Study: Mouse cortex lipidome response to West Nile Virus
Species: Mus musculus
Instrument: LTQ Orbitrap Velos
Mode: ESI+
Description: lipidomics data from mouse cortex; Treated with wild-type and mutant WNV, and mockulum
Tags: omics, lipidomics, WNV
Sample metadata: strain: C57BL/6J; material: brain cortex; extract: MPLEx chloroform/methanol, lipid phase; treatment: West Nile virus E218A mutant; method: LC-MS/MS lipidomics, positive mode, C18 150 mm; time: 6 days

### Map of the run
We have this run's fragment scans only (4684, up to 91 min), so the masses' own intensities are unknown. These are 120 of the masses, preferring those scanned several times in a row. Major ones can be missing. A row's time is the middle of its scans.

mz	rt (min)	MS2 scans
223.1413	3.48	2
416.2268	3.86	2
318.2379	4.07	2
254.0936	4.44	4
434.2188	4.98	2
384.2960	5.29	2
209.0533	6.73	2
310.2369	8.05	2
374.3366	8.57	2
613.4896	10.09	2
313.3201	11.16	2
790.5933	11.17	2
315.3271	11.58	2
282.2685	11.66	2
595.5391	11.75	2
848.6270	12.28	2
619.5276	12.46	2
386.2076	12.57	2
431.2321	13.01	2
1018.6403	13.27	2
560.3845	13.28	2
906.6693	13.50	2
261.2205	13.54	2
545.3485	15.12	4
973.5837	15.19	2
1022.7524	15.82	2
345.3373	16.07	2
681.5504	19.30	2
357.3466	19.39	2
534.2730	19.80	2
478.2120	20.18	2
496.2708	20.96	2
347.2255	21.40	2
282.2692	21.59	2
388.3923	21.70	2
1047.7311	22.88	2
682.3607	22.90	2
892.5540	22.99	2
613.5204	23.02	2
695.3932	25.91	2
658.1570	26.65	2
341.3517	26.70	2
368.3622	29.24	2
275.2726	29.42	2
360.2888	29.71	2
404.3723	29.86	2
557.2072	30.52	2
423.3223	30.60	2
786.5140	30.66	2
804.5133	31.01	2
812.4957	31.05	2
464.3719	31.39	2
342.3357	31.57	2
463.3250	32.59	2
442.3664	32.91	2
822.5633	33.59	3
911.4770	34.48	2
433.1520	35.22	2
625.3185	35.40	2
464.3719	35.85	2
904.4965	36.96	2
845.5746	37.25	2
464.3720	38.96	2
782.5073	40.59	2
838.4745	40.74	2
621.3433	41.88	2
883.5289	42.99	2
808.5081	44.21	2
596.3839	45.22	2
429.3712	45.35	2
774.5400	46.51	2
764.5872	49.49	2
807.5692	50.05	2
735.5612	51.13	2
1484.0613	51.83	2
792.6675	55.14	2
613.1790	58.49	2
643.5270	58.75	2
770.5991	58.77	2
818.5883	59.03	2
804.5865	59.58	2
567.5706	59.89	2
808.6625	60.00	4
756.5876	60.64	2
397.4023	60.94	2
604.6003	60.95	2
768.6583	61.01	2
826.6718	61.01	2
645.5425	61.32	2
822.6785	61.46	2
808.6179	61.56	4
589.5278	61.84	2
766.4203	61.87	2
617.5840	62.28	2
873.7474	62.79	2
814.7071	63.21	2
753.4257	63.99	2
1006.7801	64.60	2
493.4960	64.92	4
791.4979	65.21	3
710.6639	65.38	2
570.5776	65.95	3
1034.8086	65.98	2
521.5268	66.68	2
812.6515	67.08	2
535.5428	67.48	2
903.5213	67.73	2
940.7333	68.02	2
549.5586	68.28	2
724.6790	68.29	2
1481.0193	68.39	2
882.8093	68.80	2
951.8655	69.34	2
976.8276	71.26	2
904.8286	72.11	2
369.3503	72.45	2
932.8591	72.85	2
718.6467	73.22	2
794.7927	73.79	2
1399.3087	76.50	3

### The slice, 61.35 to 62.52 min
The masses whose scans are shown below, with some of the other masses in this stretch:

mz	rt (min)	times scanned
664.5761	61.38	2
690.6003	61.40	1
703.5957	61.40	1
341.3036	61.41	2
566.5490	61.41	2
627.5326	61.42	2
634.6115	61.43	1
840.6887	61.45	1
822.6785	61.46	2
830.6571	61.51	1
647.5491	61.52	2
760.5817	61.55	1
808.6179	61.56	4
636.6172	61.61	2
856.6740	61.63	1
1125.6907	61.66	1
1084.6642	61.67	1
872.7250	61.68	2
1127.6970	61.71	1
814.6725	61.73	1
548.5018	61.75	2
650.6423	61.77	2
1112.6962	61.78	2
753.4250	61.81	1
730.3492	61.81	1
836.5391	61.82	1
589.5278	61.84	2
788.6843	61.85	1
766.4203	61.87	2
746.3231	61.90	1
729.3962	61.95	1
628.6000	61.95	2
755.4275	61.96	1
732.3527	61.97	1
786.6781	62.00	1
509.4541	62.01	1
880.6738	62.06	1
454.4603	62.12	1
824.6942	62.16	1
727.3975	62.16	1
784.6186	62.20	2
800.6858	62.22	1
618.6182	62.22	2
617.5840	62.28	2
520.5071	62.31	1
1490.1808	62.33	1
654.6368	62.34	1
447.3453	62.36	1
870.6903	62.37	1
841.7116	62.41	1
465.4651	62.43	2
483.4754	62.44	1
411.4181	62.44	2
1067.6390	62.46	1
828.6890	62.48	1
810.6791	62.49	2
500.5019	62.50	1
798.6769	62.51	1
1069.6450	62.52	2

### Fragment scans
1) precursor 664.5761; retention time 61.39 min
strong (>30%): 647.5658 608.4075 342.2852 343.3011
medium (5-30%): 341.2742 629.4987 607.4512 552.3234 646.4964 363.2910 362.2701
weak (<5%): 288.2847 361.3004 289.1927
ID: Tentative composition C41H76NO5+. What was isolated is the M+2 isotope of that ion.

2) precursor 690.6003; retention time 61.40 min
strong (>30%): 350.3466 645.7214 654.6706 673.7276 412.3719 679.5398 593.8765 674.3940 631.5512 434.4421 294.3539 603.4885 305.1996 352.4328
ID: Tentative composition C43H80NO5+. A better scan would help confirm this.

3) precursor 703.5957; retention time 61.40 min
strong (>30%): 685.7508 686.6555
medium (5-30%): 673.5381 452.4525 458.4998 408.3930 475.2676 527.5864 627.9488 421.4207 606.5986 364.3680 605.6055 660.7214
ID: Tentative composition C43H79N2O5+. Another ion of the same compound would help confirm this.

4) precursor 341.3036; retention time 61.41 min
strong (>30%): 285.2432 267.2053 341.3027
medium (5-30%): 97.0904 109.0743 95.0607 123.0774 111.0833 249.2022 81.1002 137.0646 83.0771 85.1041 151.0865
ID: Tentative composition C21H41O3+. Some main peaks are unassigned, so the spectrum may be mixed.

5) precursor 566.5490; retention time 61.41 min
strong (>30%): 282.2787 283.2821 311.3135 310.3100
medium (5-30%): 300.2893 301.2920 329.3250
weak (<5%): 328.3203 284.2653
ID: Tentative composition C36H72NO3+. A better scan would help confirm this.
Peak assignments:
328.3203 = C20H42NO2+
310.3100 = C20H40NO+
300.2893 = C18H38NO2+
282.2787 = C18H36NO+

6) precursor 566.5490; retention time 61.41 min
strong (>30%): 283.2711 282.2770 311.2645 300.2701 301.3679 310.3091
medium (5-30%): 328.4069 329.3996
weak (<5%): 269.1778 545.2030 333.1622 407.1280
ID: Tentative composition C36H72NO3+.

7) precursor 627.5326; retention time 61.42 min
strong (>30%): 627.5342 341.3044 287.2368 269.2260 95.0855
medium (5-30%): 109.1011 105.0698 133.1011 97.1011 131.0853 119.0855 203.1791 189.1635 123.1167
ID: Ion C41H71O4+, likely [M+H-H2O]+ of C41H72O5; structure open.
Peak assignments:
627.5342 = precursor
341.3044 = C21H41O3+
287.2368 = C20H31O+
269.2260 = C20H29+
203.1791 = C15H23+
189.1635 = C14H21+
133.1011 = C10H13+
131.0853 = C10H11+
123.1167 = C9H15+
119.0855 = C9H11+
109.1011 = C8H13+
105.0698 = C8H9+
97.1011 = C7H13+
95.0855 = C7H11+

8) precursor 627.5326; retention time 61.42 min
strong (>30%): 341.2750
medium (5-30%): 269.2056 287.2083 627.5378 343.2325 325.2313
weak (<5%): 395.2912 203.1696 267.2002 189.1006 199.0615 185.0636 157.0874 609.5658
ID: The ion is C41H71O4+. A better scan would help confirm this. Some main peaks are unassigned, so the spectrum may be mixed.

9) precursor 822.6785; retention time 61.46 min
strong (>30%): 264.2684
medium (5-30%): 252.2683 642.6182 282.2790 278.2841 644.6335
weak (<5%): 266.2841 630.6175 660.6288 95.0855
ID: [M+H]+ of HexCer 18:1;O2/25:2, C49H91NO8 (rule-based lipid annotation).
Peak assignments:
644.6335 = C43H82NO2+
642.6182 = C43H80NO2+
282.2790 = C18H36NO+
278.2841 = C19H36N+
264.2684 = C18H34N+
252.2683 = C17H34N+

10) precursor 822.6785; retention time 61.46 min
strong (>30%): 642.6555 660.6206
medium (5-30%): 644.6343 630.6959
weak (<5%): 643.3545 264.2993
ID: Ion C49H92NO8+, likely [M+H]+ of C49H91NO8; structure open. Class: Sphingolipids. A better scan would help confirm this.
Peak assignments:
660.6206 = C47H80O+•
644.6343 = C43H82NO2+
642.6555 = C44H84NO+

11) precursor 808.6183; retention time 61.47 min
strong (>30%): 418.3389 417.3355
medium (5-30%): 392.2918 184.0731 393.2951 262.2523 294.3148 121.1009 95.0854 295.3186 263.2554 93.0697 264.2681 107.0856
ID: The ion is C47H87NO7P+.
Peak assignments:
417.3355 = C27H45O3+
392.2918 = C20H43NO4P+
294.3148 = C20H40N+
264.2681 = C18H34N+
262.2523 = C18H32N+
184.0731 = C5H15NO4P+
121.1009 = C9H13+
107.0856 = C8H11+
95.0854 = C7H11+
93.0697 = C7H9+

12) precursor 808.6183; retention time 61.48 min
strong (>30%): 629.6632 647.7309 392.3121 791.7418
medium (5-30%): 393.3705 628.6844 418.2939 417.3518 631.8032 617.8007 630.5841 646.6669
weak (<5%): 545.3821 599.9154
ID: The ion is C47H87NO7P+. A better scan would help confirm this.

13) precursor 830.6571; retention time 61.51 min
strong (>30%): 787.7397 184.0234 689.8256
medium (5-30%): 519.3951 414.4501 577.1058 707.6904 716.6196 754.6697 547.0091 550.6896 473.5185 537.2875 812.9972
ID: Tentative composition C47H93NO8P+. A better scan would help confirm this.

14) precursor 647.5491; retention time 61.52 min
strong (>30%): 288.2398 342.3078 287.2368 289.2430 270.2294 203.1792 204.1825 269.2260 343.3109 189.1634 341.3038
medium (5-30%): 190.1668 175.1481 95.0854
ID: Low-mass fragments fit 95.0854 C7H11+.

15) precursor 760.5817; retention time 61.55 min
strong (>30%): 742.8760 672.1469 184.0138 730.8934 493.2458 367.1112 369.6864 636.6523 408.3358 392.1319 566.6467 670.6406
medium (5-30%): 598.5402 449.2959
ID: Tentative composition C42H83NO8P+.

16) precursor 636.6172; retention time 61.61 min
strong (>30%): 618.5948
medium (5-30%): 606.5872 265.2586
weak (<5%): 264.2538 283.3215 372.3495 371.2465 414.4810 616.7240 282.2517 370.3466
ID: Tentative composition C41H80NO3+. What was isolated is the M+2 isotope of that ion.

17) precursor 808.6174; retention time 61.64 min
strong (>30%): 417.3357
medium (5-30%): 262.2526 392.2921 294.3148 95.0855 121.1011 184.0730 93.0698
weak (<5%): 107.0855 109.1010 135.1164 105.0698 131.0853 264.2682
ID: The ion is C47H87NO7P+.
Peak assignments:
417.3357 = C27H45O3+
392.2921 = C20H43NO4P+
294.3148 = C20H40N+
262.2526 = C18H32N+
184.0730 = C5H15NO4P+
121.1011 = C9H13+
109.1010 = C8H13+
107.0855 = C8H11+
95.0855 = C7H11+
93.0698 = C7H9+

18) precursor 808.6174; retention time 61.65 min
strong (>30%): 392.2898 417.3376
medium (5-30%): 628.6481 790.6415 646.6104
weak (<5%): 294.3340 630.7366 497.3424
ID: Tentative composition C47H87NO7P+. A better scan would help confirm this.

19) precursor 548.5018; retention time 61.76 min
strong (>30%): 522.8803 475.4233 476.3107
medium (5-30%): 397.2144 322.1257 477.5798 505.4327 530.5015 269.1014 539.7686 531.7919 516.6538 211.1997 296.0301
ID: Tentative composition C35H66NO3+. A better scan would help confirm this.

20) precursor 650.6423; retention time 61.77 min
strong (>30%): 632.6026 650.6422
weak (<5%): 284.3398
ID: The ion is C42H84NO3+. A better scan would help confirm this. Some main peaks are unassigned, so the spectrum may be mixed.

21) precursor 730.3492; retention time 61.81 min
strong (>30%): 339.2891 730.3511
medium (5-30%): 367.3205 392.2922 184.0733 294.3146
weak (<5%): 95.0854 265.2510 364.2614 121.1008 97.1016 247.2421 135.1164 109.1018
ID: Level 4: C39H45F2N7O5 | [M+H]+.
Peak assignments:
730.3511 = precursor
95.0854 = C7H11+

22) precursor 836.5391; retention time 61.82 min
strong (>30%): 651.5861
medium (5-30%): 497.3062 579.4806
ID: Ion C46H79NO10P+, likely [M+H]+ of C46H78NO10P; structure open. Class: Glycerophospholipids. A better scan would help confirm this.
Peak assignments:
497.3062 = C30H44NO3P+•

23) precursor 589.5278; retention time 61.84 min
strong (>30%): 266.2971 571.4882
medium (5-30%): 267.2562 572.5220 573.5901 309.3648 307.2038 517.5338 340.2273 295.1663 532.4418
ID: Tentative composition C37H69N2O3+. Another ion of the same compound would help confirm this.
Peak assignments:
517.5338 = C36H69O+

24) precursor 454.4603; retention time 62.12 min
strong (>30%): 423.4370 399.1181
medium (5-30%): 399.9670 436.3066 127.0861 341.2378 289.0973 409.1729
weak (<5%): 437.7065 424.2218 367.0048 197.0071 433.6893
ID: Tentative composition C29H60NO2+. A better scan would help confirm this. Some main peaks are unassigned, so the spectrum may be mixed.

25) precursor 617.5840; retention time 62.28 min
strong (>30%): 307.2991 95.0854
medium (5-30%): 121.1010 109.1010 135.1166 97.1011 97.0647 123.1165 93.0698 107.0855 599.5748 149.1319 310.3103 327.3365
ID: C41H77O3+ fits the precursor's mass; [M+H]+ of C41H76O3. Structure not assigned.
Peak assignments:
599.5748 = C41H75O2+
307.2991 = C21H39O+
149.1319 = C11H17+
135.1166 = C10H15+
123.1165 = C9H15+
121.1010 = C9H13+
109.1010 = C8H13+
107.0855 = C8H11+
97.1011 = C7H13+
97.0647 = C6H9O+
95.0854 = C7H11+
93.0698 = C7H9+

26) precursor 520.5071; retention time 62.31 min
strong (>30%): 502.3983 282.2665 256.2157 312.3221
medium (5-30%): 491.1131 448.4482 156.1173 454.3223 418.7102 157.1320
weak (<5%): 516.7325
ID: Tentative composition C34H66NO2+. A better scan would help confirm this. Some main peaks are unassigned, so the spectrum may be mixed.

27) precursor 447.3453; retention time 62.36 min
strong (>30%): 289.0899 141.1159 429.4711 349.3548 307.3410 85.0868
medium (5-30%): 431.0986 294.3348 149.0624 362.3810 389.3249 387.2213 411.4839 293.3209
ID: The ion is C28H47O4+. A better scan would help confirm this. Some main peaks are unassigned, so the spectrum may be mixed.

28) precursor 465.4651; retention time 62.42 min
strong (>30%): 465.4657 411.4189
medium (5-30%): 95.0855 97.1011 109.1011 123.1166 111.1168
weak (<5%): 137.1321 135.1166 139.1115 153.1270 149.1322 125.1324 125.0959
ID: Level 4: C31H61O2+.
Peak assignments:
465.4657 = precursor
411.4189 = C27H55O2+
153.1270 = C10H17O+
149.1322 = C11H17+
139.1115 = C9H15O+
137.1321 = C10H17+
135.1166 = C10H15+
125.1324 = C9H17+
125.0959 = C8H13O+
123.1166 = C9H15+
111.1168 = C8H15+
109.1011 = C8H13+
97.1011 = C7H13+
95.0855 = C7H11+

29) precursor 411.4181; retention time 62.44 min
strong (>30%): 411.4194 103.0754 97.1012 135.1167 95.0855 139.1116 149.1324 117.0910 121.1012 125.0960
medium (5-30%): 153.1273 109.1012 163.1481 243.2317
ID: Ion C27H55O2+, likely [M+H]+ of C27H54O2; structure open.
Peak assignments:
411.4194 = precursor
243.2317 = C15H31O2+
163.1481 = C12H19+
153.1273 = C10H17O+
149.1324 = C11H17+
139.1116 = C9H15O+
135.1167 = C10H15+
125.0960 = C8H13O+
121.1012 = C9H13+
117.0910 = C6H13O2+
109.1012 = C8H13+
103.0754 = C5H11O2+
97.1012 = C7H13+
95.0855 = C7H11+
Ranked candidates for C27H54O2 [M+H]+:
0.33 Methyl hexacosanoate, CCCCCCCCCCCCCCCCCCCCCCCCCC(=O)OC
0.03 3-methylbutyl docosanoate, CCCCCCCCCCCCCCCCCCCCCC(=O)OCCC(C)C
0.64 not listed

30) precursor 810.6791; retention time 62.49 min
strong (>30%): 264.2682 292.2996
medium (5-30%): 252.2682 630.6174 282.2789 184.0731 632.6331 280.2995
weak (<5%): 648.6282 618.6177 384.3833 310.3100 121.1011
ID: [M+H]+ of HexCer 42:2;O2, C48H91NO8 (rule-based lipid annotation).
Peak assignments:
648.6282 = C42H82NO3+
632.6331 = C42H82NO2+
630.6174 = C42H80NO2+
292.2996 = C20H38N+
282.2789 = C18H36NO+
280.2995 = C19H38N+
264.2682 = C18H34N+
252.2682 = C17H34N+

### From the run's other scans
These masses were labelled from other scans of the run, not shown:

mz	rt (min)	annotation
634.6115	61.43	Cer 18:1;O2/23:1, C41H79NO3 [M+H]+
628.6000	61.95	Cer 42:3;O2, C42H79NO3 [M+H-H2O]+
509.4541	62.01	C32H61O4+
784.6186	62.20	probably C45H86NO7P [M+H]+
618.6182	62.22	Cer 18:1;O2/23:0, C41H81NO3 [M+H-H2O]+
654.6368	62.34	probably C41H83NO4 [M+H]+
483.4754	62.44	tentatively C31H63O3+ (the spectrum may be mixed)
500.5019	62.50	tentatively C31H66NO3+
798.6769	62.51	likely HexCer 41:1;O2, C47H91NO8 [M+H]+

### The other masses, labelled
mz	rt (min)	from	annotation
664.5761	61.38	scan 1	perhaps an isotope peak of C41H76NO5+
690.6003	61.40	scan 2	tentatively C43H80NO5+
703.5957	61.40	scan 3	tentatively C43H79N2O5+
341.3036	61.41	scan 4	tentatively C21H41O3+ (the spectrum may be mixed)
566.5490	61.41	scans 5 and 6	tentatively C36H72NO3+
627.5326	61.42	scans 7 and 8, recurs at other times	probably C41H72O5 [M+H-H2O]+ (perhaps background, or a peak's tail)
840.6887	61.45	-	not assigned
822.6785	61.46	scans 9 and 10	HexCer 18:1;O2/25:2, C49H91NO8 [M+H]+
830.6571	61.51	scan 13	tentatively C47H93NO8P+
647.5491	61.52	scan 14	not assigned
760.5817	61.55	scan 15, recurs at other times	tentatively C42H83NO8P+ (perhaps background, or a peak's tail)
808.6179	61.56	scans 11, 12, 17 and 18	C47H87NO7P+
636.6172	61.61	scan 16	perhaps an isotope peak of C41H80NO3+
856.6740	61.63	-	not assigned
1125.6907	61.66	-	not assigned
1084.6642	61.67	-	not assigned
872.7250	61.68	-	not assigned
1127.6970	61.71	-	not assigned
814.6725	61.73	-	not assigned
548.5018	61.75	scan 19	tentatively C35H66NO3+
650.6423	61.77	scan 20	probably C42H84NO3+ (the spectrum may be mixed)
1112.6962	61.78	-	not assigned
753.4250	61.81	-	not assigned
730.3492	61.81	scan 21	probably C39H45F2N7O5 [M+H]+
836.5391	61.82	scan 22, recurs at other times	probably C46H78NO10P [M+H]+ (perhaps background, or a peak's tail)
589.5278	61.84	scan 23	tentatively C37H69N2O3+
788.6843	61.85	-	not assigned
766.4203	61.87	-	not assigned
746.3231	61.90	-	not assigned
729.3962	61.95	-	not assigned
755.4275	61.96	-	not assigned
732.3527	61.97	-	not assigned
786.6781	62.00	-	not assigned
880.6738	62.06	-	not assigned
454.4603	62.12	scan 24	tentatively C29H60NO2+ (the spectrum may be mixed)
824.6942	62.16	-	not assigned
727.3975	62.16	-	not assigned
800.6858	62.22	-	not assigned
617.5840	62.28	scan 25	probably C41H76O3 [M+H]+
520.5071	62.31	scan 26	tentatively C34H66NO2+ (the spectrum may be mixed)
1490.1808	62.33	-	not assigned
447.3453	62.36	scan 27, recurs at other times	probably C28H47O4+ (the spectrum may be mixed) (perhaps background, or a peak's tail)
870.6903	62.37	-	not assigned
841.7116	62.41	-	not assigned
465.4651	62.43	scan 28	C31H61O2+
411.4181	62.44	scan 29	probably C27H54O2 [M+H]+
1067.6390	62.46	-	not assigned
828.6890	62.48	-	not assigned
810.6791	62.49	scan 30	HexCer 42:2;O2, C48H91NO8 [M+H]+
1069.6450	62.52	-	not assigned